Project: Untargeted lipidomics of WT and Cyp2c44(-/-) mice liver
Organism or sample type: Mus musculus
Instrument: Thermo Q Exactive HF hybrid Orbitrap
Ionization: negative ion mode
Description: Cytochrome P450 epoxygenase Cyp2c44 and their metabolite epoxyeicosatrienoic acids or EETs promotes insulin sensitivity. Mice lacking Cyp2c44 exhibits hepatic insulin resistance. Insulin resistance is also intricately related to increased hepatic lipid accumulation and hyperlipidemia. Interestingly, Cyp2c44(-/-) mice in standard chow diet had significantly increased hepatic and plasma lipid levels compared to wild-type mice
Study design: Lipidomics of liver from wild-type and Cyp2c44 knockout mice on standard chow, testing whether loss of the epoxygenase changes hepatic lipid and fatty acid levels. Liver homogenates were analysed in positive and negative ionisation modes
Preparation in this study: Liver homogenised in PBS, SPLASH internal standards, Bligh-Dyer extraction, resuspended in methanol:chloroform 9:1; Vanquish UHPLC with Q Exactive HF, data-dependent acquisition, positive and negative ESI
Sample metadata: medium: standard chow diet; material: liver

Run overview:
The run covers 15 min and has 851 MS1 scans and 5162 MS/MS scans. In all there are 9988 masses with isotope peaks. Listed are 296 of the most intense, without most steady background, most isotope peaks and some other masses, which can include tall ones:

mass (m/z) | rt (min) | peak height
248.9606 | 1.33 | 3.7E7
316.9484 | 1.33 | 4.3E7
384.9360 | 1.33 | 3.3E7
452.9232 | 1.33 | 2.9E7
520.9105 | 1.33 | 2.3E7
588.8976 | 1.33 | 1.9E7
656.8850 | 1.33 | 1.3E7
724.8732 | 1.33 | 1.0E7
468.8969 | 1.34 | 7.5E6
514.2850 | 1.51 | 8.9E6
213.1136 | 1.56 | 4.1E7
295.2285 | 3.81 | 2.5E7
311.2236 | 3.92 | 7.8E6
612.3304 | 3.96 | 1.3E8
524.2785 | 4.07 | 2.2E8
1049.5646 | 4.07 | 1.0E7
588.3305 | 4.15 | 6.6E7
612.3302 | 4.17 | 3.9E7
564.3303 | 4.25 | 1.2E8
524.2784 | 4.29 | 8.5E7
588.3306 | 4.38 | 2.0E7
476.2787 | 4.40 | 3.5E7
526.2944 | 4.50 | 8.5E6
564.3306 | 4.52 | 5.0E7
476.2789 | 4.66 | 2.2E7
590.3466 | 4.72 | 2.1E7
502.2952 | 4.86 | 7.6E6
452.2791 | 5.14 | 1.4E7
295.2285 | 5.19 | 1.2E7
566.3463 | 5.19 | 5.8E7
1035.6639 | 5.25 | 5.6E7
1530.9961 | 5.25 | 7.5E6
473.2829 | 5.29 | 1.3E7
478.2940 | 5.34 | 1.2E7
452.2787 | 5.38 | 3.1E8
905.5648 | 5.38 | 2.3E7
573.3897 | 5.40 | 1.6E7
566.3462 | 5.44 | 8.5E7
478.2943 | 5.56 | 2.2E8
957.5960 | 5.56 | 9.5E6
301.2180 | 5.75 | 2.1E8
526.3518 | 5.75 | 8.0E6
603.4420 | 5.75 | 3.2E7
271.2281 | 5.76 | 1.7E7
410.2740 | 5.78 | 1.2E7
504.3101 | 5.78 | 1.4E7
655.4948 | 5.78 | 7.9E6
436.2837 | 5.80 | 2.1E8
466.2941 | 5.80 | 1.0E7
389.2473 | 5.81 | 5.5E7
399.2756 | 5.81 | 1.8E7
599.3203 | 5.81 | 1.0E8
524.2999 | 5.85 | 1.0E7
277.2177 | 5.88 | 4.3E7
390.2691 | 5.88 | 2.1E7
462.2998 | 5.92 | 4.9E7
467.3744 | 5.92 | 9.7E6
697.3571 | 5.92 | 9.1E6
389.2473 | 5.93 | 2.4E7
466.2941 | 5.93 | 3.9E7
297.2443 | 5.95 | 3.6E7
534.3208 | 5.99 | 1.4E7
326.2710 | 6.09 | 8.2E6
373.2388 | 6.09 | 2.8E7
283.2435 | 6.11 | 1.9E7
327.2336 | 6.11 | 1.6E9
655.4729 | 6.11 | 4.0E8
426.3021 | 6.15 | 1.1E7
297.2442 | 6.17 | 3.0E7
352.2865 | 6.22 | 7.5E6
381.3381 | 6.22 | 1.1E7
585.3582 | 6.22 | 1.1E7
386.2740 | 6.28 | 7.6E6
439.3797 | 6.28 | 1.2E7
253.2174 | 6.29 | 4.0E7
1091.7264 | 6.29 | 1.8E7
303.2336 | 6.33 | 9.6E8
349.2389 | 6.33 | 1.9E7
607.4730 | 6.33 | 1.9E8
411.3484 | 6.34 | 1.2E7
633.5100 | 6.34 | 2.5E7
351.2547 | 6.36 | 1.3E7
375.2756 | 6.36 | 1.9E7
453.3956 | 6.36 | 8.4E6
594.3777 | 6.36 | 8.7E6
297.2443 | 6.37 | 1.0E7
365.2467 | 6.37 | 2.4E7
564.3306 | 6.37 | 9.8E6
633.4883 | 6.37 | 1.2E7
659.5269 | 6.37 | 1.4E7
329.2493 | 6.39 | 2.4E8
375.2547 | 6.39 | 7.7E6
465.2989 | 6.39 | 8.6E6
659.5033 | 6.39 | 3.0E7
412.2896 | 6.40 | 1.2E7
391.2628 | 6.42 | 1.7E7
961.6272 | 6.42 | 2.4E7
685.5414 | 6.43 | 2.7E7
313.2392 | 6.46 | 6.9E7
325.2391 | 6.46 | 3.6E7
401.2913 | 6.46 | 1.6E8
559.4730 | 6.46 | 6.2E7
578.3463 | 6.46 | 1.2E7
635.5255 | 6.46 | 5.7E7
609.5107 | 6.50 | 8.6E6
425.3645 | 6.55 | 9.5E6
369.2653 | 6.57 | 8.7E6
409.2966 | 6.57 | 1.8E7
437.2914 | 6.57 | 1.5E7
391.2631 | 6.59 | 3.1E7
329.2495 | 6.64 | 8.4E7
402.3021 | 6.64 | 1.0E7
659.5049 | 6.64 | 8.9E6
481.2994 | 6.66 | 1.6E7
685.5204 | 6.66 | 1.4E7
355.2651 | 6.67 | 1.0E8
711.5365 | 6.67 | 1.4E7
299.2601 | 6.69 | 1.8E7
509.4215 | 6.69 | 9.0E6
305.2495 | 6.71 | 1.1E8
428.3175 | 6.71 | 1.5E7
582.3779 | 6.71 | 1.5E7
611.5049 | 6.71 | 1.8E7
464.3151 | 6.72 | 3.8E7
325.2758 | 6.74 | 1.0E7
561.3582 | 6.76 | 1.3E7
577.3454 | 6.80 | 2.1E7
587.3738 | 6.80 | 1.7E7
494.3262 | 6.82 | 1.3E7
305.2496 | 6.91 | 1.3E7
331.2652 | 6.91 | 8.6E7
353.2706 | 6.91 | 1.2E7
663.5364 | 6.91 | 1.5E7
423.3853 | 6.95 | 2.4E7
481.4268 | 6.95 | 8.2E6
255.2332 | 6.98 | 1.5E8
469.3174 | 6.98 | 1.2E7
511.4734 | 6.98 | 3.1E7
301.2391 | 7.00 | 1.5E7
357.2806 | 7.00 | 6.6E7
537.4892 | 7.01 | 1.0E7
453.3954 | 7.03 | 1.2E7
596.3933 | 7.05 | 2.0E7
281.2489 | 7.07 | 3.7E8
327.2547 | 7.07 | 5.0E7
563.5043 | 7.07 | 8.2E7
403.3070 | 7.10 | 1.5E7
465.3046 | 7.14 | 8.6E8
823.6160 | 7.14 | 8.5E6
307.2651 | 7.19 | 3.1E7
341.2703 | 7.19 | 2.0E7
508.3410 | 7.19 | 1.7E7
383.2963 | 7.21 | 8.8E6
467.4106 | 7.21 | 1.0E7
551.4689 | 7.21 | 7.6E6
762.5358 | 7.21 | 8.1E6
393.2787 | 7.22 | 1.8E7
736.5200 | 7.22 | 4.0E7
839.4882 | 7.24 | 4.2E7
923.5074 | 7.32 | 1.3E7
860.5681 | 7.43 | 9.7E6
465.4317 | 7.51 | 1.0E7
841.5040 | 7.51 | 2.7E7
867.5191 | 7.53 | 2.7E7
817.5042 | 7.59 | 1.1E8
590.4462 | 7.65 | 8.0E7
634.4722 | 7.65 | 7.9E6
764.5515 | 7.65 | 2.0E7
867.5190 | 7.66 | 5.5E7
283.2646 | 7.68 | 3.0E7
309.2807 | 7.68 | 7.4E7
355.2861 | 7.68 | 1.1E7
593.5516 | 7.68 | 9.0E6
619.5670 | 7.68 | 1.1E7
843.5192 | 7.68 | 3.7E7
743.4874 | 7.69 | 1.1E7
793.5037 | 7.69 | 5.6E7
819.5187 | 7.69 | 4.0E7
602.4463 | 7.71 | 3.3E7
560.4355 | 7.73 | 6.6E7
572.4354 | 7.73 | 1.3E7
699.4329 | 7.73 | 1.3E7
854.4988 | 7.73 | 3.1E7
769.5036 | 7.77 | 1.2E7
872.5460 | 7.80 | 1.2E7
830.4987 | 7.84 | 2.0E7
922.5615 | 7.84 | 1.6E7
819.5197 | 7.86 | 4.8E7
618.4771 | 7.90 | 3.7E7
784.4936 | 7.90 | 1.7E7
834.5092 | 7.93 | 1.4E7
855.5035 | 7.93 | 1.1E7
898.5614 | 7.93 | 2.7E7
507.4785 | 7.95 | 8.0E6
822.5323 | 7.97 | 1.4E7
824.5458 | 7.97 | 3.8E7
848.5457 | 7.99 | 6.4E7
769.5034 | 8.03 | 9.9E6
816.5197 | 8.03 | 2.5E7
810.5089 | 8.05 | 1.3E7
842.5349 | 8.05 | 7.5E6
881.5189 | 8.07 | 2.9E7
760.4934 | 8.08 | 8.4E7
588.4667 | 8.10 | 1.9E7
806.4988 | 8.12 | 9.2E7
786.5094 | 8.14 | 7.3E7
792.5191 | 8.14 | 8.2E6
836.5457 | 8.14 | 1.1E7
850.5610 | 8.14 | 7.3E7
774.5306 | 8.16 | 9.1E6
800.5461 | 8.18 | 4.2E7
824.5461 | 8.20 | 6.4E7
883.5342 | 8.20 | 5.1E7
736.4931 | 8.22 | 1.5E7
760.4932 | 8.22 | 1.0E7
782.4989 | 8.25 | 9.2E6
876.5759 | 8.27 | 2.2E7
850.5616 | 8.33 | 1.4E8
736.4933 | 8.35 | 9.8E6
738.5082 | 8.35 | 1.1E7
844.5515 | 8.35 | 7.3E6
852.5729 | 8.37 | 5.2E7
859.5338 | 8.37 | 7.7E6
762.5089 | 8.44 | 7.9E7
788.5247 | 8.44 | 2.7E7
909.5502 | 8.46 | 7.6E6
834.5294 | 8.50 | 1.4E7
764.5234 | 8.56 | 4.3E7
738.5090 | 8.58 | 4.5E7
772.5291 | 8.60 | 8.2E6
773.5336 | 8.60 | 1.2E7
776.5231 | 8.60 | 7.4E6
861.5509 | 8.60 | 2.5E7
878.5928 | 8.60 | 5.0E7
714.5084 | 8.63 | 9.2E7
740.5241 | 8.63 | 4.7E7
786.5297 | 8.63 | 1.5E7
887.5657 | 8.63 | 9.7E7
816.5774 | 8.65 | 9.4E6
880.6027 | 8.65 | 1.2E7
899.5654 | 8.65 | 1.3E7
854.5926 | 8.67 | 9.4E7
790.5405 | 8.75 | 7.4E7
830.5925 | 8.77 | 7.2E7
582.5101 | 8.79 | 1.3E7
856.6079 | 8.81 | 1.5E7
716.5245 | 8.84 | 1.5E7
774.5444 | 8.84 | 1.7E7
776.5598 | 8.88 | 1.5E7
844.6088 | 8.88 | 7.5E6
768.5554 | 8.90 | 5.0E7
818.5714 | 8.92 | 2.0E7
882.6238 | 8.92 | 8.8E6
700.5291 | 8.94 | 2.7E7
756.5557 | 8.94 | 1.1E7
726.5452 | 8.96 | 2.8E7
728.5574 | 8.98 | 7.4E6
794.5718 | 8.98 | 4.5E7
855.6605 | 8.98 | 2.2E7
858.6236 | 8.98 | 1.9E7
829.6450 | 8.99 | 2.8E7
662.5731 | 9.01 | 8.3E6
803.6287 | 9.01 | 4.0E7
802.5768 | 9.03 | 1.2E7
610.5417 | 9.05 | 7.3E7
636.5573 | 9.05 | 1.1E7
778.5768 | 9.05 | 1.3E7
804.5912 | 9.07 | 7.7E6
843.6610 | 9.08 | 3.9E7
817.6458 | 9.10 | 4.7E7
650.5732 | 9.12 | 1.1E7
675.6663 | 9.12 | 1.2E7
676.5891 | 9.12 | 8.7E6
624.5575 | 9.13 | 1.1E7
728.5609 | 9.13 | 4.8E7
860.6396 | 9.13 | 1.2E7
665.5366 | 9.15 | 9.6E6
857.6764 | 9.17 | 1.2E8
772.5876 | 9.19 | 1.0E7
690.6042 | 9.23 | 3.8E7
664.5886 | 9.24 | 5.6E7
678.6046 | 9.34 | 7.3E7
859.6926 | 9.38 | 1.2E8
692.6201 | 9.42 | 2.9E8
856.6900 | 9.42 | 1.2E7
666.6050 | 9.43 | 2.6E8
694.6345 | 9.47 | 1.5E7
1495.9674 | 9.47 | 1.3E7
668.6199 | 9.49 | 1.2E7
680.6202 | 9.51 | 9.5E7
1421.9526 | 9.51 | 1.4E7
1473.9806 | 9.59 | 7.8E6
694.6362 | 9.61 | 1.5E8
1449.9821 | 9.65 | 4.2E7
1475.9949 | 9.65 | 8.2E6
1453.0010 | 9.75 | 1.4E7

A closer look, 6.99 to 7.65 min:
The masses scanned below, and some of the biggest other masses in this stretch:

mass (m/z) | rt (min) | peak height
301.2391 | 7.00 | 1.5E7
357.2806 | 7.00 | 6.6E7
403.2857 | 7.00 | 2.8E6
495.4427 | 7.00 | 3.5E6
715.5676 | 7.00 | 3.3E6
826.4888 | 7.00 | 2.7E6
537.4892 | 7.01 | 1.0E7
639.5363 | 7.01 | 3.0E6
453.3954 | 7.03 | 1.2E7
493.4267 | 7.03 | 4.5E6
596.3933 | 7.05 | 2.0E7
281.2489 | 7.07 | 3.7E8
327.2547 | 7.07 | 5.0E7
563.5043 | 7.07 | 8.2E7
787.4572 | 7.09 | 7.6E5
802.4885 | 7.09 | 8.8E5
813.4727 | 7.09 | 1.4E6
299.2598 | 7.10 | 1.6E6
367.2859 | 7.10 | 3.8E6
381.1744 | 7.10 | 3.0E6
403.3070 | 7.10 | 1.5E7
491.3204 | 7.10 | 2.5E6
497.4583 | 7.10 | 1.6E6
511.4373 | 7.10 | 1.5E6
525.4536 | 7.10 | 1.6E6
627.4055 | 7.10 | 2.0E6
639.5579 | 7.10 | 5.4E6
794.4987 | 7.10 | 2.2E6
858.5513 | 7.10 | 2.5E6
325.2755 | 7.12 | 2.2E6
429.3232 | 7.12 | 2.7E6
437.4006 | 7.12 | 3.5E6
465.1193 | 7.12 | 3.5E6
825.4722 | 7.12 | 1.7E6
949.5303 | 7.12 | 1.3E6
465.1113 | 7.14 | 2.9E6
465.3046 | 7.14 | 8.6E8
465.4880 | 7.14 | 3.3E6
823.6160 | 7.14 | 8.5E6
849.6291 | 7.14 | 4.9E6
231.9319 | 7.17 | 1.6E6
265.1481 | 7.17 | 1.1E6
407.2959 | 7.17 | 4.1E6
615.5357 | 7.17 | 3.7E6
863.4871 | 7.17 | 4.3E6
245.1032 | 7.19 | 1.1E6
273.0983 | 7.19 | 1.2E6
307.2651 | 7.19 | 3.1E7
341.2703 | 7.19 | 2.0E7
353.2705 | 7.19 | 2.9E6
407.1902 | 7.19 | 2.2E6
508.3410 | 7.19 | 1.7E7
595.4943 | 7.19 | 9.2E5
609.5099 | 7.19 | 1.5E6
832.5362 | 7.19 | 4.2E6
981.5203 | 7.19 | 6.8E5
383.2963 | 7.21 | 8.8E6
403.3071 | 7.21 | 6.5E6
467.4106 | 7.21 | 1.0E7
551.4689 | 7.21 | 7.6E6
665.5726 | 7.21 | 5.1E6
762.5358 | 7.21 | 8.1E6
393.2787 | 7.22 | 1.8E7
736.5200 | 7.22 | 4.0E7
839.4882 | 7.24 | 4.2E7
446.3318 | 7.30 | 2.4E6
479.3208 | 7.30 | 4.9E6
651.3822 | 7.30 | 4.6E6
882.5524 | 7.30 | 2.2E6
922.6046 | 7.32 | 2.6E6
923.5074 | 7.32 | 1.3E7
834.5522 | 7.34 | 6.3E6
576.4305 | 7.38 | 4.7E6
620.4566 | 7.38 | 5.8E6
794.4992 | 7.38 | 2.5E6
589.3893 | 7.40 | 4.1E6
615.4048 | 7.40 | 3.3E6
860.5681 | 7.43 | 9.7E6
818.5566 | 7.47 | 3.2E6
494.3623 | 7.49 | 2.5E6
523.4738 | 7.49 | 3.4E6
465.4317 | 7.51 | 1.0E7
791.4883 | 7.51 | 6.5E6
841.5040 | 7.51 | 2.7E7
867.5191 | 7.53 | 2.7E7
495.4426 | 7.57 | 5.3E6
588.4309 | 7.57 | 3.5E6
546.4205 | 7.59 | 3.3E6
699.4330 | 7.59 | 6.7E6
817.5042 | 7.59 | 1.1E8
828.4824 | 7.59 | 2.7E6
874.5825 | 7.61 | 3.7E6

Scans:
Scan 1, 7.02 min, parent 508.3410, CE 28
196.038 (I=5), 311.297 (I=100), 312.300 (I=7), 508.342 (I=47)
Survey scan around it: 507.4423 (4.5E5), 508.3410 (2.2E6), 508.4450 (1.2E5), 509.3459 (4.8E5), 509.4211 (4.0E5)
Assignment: Fragments are those of a lysophosphatidylethanolamine. Mass fits LPE 20:0, C25H52NO7P, as [M-H]-.
Peak assignments: 508.342 C25H51NO7P- (precursor); 311.297 C20H39O2-; 196.038 C5H11NO5P-

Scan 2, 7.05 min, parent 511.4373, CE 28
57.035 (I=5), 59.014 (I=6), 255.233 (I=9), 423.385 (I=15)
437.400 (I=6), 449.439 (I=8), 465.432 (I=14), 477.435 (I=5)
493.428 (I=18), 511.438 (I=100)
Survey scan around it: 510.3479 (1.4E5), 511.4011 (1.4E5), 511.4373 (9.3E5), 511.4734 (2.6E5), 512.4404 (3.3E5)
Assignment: The ion is C31H59O5-.
Peak assignments: 511.438 C31H59O5- (precursor); 493.428 C31H57O4- (loss of H2O); 465.432 C30H57O3- (loss of CH2O2); 449.439 C30H57O2- (loss of CH2O3); 437.400 C28H53O3- (loss of C3H6O2); 423.385 C27H51O3- (loss of C4H8O2); 255.233 C16H31O2-; 59.014 C2H3O2-; 57.035 C3H5O-

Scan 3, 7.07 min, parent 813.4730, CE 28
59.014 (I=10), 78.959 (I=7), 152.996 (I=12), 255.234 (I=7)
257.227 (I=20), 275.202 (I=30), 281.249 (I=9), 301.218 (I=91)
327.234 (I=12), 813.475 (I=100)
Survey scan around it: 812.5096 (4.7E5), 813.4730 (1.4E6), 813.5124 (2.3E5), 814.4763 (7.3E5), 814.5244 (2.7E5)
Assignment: [M-H]- of PG 20:5_20:5, C46H71O10P (rule-based lipid annotation).
Peak assignments: 813.475 C46H70O10P- (precursor); 327.234 C22H31O2-; 301.218 C20H29O2-; 281.249 C18H33O2-; 275.202 C18H27O2-; 257.227 C19H29-; 255.234 C16H31O2-; 152.996 C3H6O5P-; 78.959 O3P-; 59.014 C2H3O2-

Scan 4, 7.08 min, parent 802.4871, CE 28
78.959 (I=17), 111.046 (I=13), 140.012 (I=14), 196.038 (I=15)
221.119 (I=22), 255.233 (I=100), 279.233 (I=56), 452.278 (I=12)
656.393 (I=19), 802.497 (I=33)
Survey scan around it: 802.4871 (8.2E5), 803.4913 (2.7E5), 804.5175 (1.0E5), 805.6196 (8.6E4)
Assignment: Tentatively CCCCCCCCCCCCCCCC(=O)OCC(COP(=O)(O)OCCN)OC(=O)CCCC=CCC1C2CC(OO2)C1C=CC(CCCCC)OO or a related isomer (C41H74NO12P, [M-H]-).
Peak assignments: 802.497 C41H73NO12P- (precursor); 656.393 C34H59NO9P-; 452.278 C21H43NO7P-; 279.233 C18H31O2-; 255.233 C16H31O2-; 221.119 C13H17O3-; 196.038 C5H11NO5P-; 140.012 C2H7NO4P-; 111.046 C6H7O2-; 78.959 O3P-
Possible structures for C41H74NO12P [M-H]- (probability): 0.15 CCCCCCCCCCCCCCCC(=O)OCC(COP(=O)(O)OCCN)OC(=O)CCCC=CCC1C2CC(OO2)C1C=CC(CCCCC)OO; 0.85 something else

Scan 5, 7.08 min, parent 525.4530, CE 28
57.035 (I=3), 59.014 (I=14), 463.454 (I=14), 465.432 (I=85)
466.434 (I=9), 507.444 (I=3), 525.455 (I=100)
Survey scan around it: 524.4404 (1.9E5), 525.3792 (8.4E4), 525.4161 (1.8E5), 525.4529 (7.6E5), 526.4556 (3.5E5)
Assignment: The ion is C32H61O5-.
Peak assignments: 525.455 C32H61O5- (precursor); 507.444 C32H59O4- (loss of H2O); 465.432 C30H57O3- (loss of C2H4O2); 463.454 C31H59O2- (loss of CH2O3); 59.014 C2H3O2-

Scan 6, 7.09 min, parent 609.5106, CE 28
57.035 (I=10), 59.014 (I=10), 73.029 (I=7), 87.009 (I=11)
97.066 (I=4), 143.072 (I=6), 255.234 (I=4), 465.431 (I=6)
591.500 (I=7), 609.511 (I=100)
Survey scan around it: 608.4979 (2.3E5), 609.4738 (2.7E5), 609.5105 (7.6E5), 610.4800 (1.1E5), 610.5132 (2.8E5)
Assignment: Tentative composition C37H69O6-. Another ion of the same compound would help confirm this.
Peak assignments: 609.511 C37H69O6- (precursor); 591.500 C37H67O5- (loss of H2O); 465.431 C30H57O3-; 255.234 C16H31O2-; 143.072 C7H11O3-; 97.066 C6H9O-; 87.009 C3H3O3-; 73.029 C3H5O2-; 59.014 C2H3O2-; 57.035 C3H5O-

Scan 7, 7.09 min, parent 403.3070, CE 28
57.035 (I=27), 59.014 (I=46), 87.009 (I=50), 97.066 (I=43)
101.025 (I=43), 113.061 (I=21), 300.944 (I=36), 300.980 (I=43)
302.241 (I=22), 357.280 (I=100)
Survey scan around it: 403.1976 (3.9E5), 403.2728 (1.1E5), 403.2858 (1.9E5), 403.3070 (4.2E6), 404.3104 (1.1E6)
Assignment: Tentative composition C22H43O6-.
Peak assignments: 113.061 C6H9O2-; 101.025 C4H5O3-; 97.066 C6H9O-; 87.009 C3H3O3-; 59.014 C2H3O2-; 57.035 C3H5O-

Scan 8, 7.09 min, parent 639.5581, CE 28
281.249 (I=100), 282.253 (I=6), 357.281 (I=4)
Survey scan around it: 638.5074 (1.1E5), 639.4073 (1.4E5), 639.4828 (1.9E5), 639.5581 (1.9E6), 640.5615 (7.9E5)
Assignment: Tentative composition C39H75O6-.
Peak assignments: 281.249 C18H33O2-

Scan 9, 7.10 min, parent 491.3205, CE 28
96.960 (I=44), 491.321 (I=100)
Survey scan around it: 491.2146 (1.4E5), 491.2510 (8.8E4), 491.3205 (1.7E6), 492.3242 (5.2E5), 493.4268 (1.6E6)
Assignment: Ion C29H47O4S-, likely [M-H]- of C29H48O4S; structure open.
Peak assignments: 491.321 C29H47O4S- (precursor); 96.960 HO4S-
Possible structures for C29H48O4S [M-H]- (probability): 0.10 Hymenosulfate, CC(=CC(C)C1CCC2C3CC=C4CC(OS(=O)(=O)O)CCC4(C)C3CCC12C)C(C)C(C)C; 0.90 something else

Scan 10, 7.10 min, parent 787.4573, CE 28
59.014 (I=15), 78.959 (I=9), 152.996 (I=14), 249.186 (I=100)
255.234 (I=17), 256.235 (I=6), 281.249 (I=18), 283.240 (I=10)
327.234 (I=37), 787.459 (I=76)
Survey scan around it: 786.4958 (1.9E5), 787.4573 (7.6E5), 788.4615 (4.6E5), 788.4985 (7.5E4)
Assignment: Lipid: PG 16:3_22:6 (C44H69O10P, [M-H]-).
Peak assignments: 787.459 C44H68O10P- (precursor); 327.234 C22H31O2-; 281.249 C18H33O2-; 255.234 C16H31O2-; 249.186 C16H25O2-; 152.996 C3H6O5P-; 78.959 O3P-; 59.014 C2H3O2-

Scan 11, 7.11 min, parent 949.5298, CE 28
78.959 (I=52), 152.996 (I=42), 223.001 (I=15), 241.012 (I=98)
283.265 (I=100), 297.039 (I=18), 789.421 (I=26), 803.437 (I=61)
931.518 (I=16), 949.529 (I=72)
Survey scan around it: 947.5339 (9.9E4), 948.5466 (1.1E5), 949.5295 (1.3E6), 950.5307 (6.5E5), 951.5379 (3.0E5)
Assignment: Tentatively CCC=CCC(O)C=CC1OC(O)CC(O)C1CC=CCCCC(=O)OC(COC(=O)CCCCCCCCCCCCCCCCC)COP(=O)(O)OC1C(O)C(O)C(O)C(O)C1O or a related isomer (C47H83O17P, [M-H]-).
Peak assignments: 949.529 C47H82O17P- (precursor); 931.518 C47H80O16P- (loss of H2O); 803.437 C40H68O14P-; 789.421 C39H66O14P-; 297.039 C9H14O9P-; 283.265 C18H35O2-; 241.012 C6H10O8P-; 223.001 C6H8O7P-; 152.996 C3H6O5P-; 78.959 O3P-

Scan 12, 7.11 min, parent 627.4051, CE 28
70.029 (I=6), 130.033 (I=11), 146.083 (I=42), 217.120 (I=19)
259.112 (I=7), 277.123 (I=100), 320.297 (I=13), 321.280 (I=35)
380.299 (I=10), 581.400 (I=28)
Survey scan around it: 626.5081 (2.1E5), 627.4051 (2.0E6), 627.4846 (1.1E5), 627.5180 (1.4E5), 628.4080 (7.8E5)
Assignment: Ranked ion formulas (unconfirmed): C33H59N2O7S-, score 0.51. If C33H59N2O7S-: fragment formulas: 581.400 C32H57N2O5S-, 380.299 C23H42NOS-, 321.280 C21H37O2-, 320.297 C21H38NO-, 217.120 C9H17N2O4-, 146.083 C6H12NO3-, 130.033 C5H8NOS-, 70.029 C3H4NO-. Neutral losses: CH2O2 to 581.400.

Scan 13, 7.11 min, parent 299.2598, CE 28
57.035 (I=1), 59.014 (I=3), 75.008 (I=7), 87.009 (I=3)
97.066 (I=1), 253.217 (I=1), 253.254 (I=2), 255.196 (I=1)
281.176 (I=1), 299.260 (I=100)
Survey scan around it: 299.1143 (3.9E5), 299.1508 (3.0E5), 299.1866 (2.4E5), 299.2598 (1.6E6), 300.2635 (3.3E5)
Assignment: The ion is C18H35O3-.
Peak assignments: 299.260 C18H35O3- (precursor); 255.196 C15H27O3- (loss of C3H8); 253.254 C17H33O- (loss of CH2O2); 253.217 C16H29O2- (loss of C2H6O); 97.066 C6H9O-; 87.009 C3H3O3-; 75.008 C2H3O3-; 59.014 C2H3O2-; 57.035 C3H5O-

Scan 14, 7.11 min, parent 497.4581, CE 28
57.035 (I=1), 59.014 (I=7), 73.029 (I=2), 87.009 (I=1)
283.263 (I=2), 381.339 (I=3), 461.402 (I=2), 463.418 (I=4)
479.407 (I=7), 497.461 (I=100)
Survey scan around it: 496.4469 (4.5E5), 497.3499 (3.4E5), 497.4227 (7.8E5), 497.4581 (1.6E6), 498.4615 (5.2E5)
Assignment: Ion C31H61O4-, likely [M-H]- of C31H62O4; structure open.
Peak assignments: 497.461 C31H61O4- (precursor); 463.418 C30H55O3-; 381.339 C24H45O3-; 87.009 C3H3O3-; 73.029 C3H5O2-; 59.014 C2H3O2-; 57.035 C3H5O-

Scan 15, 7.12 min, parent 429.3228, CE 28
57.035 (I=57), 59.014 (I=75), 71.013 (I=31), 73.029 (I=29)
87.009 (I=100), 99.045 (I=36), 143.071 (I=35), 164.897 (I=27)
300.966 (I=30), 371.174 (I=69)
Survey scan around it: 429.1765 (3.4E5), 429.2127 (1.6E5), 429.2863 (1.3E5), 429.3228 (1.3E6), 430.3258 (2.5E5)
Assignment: Tentative composition C24H45O6-.
Peak assignments: 143.071 C7H11O3-; 99.045 C5H7O2-; 87.009 C3H3O3-; 73.029 C3H5O2-; 59.014 C2H3O2-; 57.035 C3H5O-

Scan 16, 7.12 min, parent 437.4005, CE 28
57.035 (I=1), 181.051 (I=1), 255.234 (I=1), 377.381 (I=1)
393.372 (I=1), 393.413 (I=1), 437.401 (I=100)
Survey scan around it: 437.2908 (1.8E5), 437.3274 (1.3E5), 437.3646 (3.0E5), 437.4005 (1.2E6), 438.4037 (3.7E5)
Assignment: The ion is C28H53O3-.

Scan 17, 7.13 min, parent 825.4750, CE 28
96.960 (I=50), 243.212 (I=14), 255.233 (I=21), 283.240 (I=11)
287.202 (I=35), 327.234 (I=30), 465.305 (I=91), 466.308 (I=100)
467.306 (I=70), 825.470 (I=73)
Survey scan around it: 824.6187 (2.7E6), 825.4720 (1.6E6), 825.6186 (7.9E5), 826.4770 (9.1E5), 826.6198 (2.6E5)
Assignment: Lipid: PG 19:5_22:6 (C47H71O10P, [M-H]-). Double-bond positions are not determined.
Peak assignments: 825.470 C47H70O10P- (precursor); 327.234 C22H31O2-; 287.202 C19H27O2-; 255.233 C16H31O2-; 243.212 C18H27-

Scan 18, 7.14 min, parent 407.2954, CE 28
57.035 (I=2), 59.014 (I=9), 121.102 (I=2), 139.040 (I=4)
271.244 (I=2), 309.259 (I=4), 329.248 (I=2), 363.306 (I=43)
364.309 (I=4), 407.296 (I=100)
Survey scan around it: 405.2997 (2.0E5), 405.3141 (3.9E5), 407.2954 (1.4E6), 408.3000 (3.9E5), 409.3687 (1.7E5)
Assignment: A weak lead: FA 28:8, C28H40O2, [M-H]-.
Peak assignments: 407.296 C28H39O2- (precursor); 363.306 C27H39- (loss of CO2); 329.248 C22H33O2- (loss of C6H6); 309.259 C23H33- (loss of C5H6O2); 271.244 C20H31-; 121.102 C9H13-; 59.014 C2H3O2-; 57.035 C3H5O-

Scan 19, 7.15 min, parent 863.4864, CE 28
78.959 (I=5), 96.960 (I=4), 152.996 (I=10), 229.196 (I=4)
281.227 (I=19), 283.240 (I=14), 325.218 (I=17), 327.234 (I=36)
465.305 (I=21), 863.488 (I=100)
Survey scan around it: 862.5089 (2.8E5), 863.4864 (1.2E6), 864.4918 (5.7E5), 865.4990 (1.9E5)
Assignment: Tentative composition C43H77O13P2-. Another ion of the same compound would help confirm this.
Peak assignments: 863.488 C43H77O13P2- (precursor); 327.234 C22H31O2-; 325.218 C22H29O2-; 281.227 C21H29-; 229.196 C17H25-; 152.996 C3H6O5P-; 78.959 O3P-

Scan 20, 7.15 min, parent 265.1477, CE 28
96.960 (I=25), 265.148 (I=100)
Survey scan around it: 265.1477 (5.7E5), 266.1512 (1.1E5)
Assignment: Tentatively Dodecyl sulfate, CCCCCCCCCCCCOS(=O)(=O)O or a related isomer (C12H26O4S, [M-H]-).
Peak assignments: 265.148 C12H25O4S- (precursor); 96.960 HO4S-

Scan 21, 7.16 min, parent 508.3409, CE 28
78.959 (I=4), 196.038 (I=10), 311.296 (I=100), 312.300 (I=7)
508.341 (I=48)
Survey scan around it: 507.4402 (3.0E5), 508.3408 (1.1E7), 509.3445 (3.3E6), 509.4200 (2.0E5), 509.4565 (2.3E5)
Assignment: Lipid: LPE 20:0 (C25H52NO7P, [M-H]-). The spectrum gives chain length, not branching or attachment site.
Peak assignments: 508.341 C25H51NO7P- (precursor); 311.296 C20H39O2-; 196.038 C5H11NO5P-

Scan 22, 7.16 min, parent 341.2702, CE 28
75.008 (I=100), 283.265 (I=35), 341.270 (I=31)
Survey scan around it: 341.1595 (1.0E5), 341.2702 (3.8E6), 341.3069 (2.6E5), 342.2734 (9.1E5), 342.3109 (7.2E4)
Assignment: Ion C20H37O4-, likely [M-H]- of C20H38O4; structure open.
Peak assignments: 341.270 C20H37O4- (precursor); 283.265 C18H35O2- (loss of C2H2O2); 75.008 C2H3O3-
Possible structures for C20H38O4 [M-H]- (probability): 0.09 FAHFA 18:0/2:0, CCCCCCCCCCCCCCCCCC(=O)OCC(=O)O; 0.04 (2-hydroxyacetyl) octadecanoate, CCCCCCCCCCCCCCCCCC(=O)OC(=O)CO; 0.87 something else

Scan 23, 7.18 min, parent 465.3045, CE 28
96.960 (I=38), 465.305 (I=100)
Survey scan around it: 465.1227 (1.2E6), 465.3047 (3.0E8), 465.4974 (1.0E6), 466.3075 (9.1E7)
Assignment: Tentatively cholesterol sulfate, CC(C)CCCC(C)C1CCC2C3CC=C4CC(OS(=O)(=O)O)CCC4(C)C3CCC12C or a related isomer (C27H46O4S, [M-H]-). Class: Steroids and steroid derivatives. This scan alone may not settle the call.
Peak assignments: 465.305 C27H45O4S- (precursor); 96.960 HO4S-
Possible structures for C27H46O4S [M-H]- (probability): 0.37 cholesterol sulfate, CC(C)CCCC(C)C1CCC2C3CC=C4CC(OS(=O)(=O)O)CCC4(C)C3CCC12C; 0.08 CC(C)CCCC(C)C1CC2C3CC=C4CC(OS(=O)(=O)O)CCC4(C)C3CCC2(C)C1; 0.08 CC(CCC(C)(C)C)C1CCC2C3CC=C4CC(OS(=O)(=O)O)CCC4(C)C3CCC12C; 0.04 CC(C)CCCC(C)C1CCC2C3CC=C4CCCC(OS(=O)(=O)O)C4(C)C3CCC12C; 0.03 5a-cholest-7-en-3b-ol sulfate, CC(C)CCCC(C)C1CCC2C3=CCC4CC(OS(=O)(=O)O)CCC4(C)C3CCC21C; 0.40 something else

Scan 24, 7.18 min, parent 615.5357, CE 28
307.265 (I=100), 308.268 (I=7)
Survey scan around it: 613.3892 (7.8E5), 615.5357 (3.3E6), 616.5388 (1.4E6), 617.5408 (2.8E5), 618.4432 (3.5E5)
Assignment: The ion is C40H71O4-.
Peak assignments: 307.265 C20H35O2-

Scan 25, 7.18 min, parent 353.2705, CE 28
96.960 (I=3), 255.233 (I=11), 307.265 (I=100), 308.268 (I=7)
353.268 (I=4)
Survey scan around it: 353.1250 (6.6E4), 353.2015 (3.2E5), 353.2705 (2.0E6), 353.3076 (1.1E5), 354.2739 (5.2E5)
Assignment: The ion is C21H37O4-.
Peak assignments: 353.268 C21H37O4- (precursor); 307.265 C20H35O2- (loss of CH2O2); 255.233 C16H31O2- (loss of C5H6O2)

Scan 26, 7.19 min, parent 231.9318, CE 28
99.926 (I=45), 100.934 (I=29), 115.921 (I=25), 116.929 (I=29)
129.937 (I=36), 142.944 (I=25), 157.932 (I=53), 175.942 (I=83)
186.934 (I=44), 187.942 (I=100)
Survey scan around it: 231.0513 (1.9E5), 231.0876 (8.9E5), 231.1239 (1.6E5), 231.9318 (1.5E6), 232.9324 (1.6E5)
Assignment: Likely inorganic or metal-containing ion.

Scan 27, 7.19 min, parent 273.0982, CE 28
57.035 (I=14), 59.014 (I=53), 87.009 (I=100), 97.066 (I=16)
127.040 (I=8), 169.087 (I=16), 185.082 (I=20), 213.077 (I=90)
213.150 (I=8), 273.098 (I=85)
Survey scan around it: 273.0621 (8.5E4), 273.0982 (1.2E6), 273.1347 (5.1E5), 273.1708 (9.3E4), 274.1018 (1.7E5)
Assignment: The ion is C12H17O7-.
Peak assignments: 273.098 C12H17O7- (precursor); 213.077 C10H13O5- (loss of C2H4O2); 185.082 C9H13O4- (loss of C3H4O3); 169.087 C9H13O3-; 127.040 C6H7O3-; 97.066 C6H9O-; 87.009 C3H3O3-; 59.014 C2H3O2-; 57.035 C3H5O-

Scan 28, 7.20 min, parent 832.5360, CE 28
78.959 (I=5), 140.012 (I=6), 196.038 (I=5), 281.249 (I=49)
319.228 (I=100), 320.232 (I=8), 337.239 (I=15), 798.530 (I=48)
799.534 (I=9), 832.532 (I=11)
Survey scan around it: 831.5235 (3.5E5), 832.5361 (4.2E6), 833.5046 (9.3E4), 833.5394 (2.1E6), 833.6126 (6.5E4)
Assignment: Tentative composition C43H79NO12P-. Another ion of the same compound would help confirm this.
Peak assignments: 832.532 C43H79NO12P- (precursor); 337.239 C20H33O4-; 319.228 C20H31O3-; 281.249 C18H33O2-; 196.038 C5H11NO5P-; 140.012 C2H7NO4P-; 78.959 O3P-

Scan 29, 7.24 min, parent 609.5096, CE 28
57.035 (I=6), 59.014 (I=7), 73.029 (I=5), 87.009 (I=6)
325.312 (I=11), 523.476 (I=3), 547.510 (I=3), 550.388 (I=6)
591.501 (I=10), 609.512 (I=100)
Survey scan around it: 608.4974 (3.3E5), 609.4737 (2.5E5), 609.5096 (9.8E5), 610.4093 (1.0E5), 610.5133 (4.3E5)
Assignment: The ion is C37H69O6-.
Peak assignments: 609.512 C37H69O6- (precursor); 591.501 C37H67O5- (loss of H2O); 547.510 C36H67O3- (loss of CH2O3); 523.476 C33H63O4- (loss of C4H6O2); 325.312 C21H41O2-; 87.009 C3H3O3-; 73.029 C3H5O2-; 59.014 C2H3O2-; 57.035 C3H5O-

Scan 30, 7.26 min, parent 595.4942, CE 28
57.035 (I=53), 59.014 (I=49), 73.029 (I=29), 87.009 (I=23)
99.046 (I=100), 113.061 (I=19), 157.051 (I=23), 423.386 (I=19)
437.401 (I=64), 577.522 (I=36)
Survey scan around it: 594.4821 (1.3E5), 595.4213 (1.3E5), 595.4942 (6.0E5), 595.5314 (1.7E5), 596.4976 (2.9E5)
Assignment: Tentative composition C36H67O6-.
Peak assignments: 437.401 C28H53O3-; 423.386 C27H51O3-; 157.051 C7H9O4-; 113.061 C6H9O2-; 99.046 C5H7O2-; 87.009 C3H3O3-; 73.029 C3H5O2-; 59.014 C2H3O2-; 57.035 C3H5O-

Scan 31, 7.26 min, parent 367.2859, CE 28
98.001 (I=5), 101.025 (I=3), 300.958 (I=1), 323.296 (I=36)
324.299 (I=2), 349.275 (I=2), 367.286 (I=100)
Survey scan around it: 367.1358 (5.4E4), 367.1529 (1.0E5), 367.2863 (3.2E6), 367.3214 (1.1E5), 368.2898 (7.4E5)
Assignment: A weak lead: FA 22:2;O2, C22H40O4, [M-H]-.
Peak assignments: 367.286 C22H39O4- (precursor); 349.275 C22H37O3- (loss of H2O); 323.296 C21H39O2- (loss of CO2); 101.025 C4H5O3-; 98.001 C4H2O3-•

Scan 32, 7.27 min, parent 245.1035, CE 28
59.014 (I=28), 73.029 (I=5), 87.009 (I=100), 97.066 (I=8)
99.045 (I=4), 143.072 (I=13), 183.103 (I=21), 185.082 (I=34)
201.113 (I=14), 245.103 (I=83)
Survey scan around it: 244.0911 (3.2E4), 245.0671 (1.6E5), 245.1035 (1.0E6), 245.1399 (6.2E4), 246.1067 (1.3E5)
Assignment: The ion is C11H17O6-.
Peak assignments: 245.103 C11H17O6- (precursor); 201.113 C10H17O4- (loss of CO2); 185.082 C9H13O4- (loss of C2H4O2); 183.103 C10H15O3- (loss of CH2O3); 143.072 C7H11O3-; 99.045 C5H7O2-; 97.066 C6H9O-; 87.009 C3H3O3-; 73.029 C3H5O2-; 59.014 C2H3O2-

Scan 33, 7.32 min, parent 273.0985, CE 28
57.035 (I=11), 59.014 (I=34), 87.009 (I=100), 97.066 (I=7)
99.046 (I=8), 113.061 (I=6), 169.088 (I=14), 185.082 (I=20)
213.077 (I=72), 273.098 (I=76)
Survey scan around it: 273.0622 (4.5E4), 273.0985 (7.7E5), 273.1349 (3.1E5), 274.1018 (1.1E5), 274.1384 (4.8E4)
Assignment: The ion is C12H17O7-.
Peak assignments: 273.098 C12H17O7- (precursor); 213.077 C10H13O5- (loss of C2H4O2); 185.082 C9H13O4- (loss of C3H4O3); 169.088 C9H13O3-; 113.061 C6H9O2-; 99.046 C5H7O2-; 97.066 C6H9O-; 87.009 C3H3O3-; 59.014 C2H3O2-; 57.035 C3H5O-

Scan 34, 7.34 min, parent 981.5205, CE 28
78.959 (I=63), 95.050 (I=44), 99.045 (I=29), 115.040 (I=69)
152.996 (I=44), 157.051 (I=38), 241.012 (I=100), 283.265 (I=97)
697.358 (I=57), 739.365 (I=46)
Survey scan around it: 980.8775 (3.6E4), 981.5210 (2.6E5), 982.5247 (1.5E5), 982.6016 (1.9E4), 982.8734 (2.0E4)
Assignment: Fragments with one fitting formula: 115.040 C5H7O3-, 99.045 C5H7O2-, 95.050 C6H7O-.

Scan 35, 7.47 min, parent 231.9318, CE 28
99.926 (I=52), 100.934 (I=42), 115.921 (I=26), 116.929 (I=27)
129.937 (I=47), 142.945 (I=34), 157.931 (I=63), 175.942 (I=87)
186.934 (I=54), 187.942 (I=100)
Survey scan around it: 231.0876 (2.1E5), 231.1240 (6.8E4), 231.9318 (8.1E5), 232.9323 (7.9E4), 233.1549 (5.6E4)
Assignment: Likely inorganic or metal-containing ion.

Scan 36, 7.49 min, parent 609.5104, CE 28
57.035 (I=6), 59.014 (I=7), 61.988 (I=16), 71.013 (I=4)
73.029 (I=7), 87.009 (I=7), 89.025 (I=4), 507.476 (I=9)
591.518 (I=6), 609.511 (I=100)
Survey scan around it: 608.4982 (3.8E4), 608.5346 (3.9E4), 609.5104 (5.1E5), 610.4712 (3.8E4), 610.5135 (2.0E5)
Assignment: Tentative composition C37H69O6-.

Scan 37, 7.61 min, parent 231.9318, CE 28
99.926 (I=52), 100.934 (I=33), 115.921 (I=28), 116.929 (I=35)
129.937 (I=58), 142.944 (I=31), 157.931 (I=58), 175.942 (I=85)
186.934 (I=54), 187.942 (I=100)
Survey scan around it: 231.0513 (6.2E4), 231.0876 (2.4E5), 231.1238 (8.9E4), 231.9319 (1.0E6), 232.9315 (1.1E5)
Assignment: Likely inorganic or metal-containing ion.

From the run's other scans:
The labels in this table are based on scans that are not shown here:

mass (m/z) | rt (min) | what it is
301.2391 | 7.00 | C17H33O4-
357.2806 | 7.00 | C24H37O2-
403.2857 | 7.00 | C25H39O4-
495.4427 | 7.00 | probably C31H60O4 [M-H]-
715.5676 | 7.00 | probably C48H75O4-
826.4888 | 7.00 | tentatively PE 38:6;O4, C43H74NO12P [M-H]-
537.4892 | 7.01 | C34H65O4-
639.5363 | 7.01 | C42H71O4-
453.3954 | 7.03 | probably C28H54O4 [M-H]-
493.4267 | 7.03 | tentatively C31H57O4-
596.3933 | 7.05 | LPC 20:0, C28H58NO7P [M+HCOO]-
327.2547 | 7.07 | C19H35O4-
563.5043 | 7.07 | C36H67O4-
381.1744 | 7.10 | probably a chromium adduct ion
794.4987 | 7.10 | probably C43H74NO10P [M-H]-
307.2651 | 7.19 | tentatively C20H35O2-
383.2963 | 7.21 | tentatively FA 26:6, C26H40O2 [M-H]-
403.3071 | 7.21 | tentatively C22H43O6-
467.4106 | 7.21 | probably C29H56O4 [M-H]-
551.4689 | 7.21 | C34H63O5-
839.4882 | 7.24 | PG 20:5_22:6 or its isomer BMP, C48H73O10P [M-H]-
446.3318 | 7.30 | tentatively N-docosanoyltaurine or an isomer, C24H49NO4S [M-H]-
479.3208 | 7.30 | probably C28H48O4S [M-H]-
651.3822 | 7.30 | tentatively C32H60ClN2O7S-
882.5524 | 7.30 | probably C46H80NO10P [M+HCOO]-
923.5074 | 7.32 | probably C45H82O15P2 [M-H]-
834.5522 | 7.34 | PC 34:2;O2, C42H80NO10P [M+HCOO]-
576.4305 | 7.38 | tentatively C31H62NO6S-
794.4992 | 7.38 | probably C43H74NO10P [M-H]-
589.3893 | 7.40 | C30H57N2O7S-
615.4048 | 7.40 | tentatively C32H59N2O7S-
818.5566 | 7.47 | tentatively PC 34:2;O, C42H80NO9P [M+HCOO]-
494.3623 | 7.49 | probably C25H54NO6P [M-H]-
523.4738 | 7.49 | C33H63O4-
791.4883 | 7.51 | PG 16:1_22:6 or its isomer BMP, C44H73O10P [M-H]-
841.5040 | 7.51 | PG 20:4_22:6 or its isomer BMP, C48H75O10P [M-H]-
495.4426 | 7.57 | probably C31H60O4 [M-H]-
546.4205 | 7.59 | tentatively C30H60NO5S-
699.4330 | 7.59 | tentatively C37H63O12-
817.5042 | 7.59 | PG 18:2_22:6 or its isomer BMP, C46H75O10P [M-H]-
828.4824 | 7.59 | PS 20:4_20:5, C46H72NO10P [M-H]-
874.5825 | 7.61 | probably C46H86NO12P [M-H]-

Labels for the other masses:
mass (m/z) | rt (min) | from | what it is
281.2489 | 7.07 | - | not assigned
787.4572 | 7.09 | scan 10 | PG 16:3_22:6 or its isomer BMP, C44H69O10P [M-H]-
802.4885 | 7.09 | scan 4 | tentatively CCCCCCCCCCCCCCCC(=O)OCC(COP(=O)(O)OCCN)OC(=O)CCCC=CCC1C2CC(OO2)C1C=CC(CCCCC)OO or an isomer, C41H74NO12P [M-H]-
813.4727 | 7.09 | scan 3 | PG 20:5_20:5 or its isomer BMP, C46H71O10P [M-H]-
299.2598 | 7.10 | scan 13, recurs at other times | C18H35O3- (perhaps background, or a peak's tail)
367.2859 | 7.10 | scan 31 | tentatively FA 22:2;O2, C22H40O4 [M-H]-
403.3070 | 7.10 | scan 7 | tentatively C22H43O6-
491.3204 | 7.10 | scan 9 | probably C29H48O4S [M-H]-
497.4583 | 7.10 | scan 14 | probably C31H62O4 [M-H]-
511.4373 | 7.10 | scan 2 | C31H59O5-
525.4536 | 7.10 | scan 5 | C32H61O5-
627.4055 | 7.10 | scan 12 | not assigned
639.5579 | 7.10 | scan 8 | tentatively C39H75O6-
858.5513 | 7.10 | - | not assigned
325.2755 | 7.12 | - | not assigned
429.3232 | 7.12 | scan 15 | tentatively C24H45O6-
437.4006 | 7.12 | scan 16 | probably C28H53O3-
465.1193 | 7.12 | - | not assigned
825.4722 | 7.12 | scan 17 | PG 19:5_22:6 or its isomer BMP, C47H71O10P [M-H]-
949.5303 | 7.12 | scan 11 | tentatively CCC=CCC(O)C=CC1OC(O)CC(O)C1CC=CCCCC(=O)OC(COC(=O)CCCCCCCCCCCCCCCCC)COP(=O)(O)OC1C(O)C(O)C(O)C(O)C1O or an isomer, C47H83O17P [M-H]-
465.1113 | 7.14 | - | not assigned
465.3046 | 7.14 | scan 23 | tentatively cholesterol sulfate or an isomer, C27H46O4S [M-H]-
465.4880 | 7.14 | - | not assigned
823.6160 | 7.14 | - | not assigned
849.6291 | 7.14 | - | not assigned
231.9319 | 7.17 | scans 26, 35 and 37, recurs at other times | probably an inorganic or metal-containing ion (perhaps background, or a peak's tail)
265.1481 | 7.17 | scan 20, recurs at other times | tentatively Dodecyl sulfate or an isomer, C12H26O4S [M-H]-, usually a lab contaminant (perhaps background, or a peak's tail)
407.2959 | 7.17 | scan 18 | tentatively FA 28:8, C28H40O2 [M-H]-
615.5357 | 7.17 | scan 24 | C40H71O4-
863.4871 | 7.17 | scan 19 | tentatively C43H77O13P2-
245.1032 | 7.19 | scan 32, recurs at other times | C11H17O6- (perhaps background, or a peak's tail)
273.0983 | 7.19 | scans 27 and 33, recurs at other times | C12H17O7- (perhaps background, or a peak's tail)
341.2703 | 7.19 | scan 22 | probably C20H38O4 [M-H]-
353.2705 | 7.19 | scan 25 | C21H37O4-
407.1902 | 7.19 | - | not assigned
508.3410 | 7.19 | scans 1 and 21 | LPE 20:0, C25H52NO7P [M-H]-
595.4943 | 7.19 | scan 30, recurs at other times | tentatively C36H67O6- (perhaps background, or a peak's tail)
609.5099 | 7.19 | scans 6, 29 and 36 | tentatively C37H69O6-
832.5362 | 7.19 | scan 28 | tentatively C43H79NO12P-
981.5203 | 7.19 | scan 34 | not assigned
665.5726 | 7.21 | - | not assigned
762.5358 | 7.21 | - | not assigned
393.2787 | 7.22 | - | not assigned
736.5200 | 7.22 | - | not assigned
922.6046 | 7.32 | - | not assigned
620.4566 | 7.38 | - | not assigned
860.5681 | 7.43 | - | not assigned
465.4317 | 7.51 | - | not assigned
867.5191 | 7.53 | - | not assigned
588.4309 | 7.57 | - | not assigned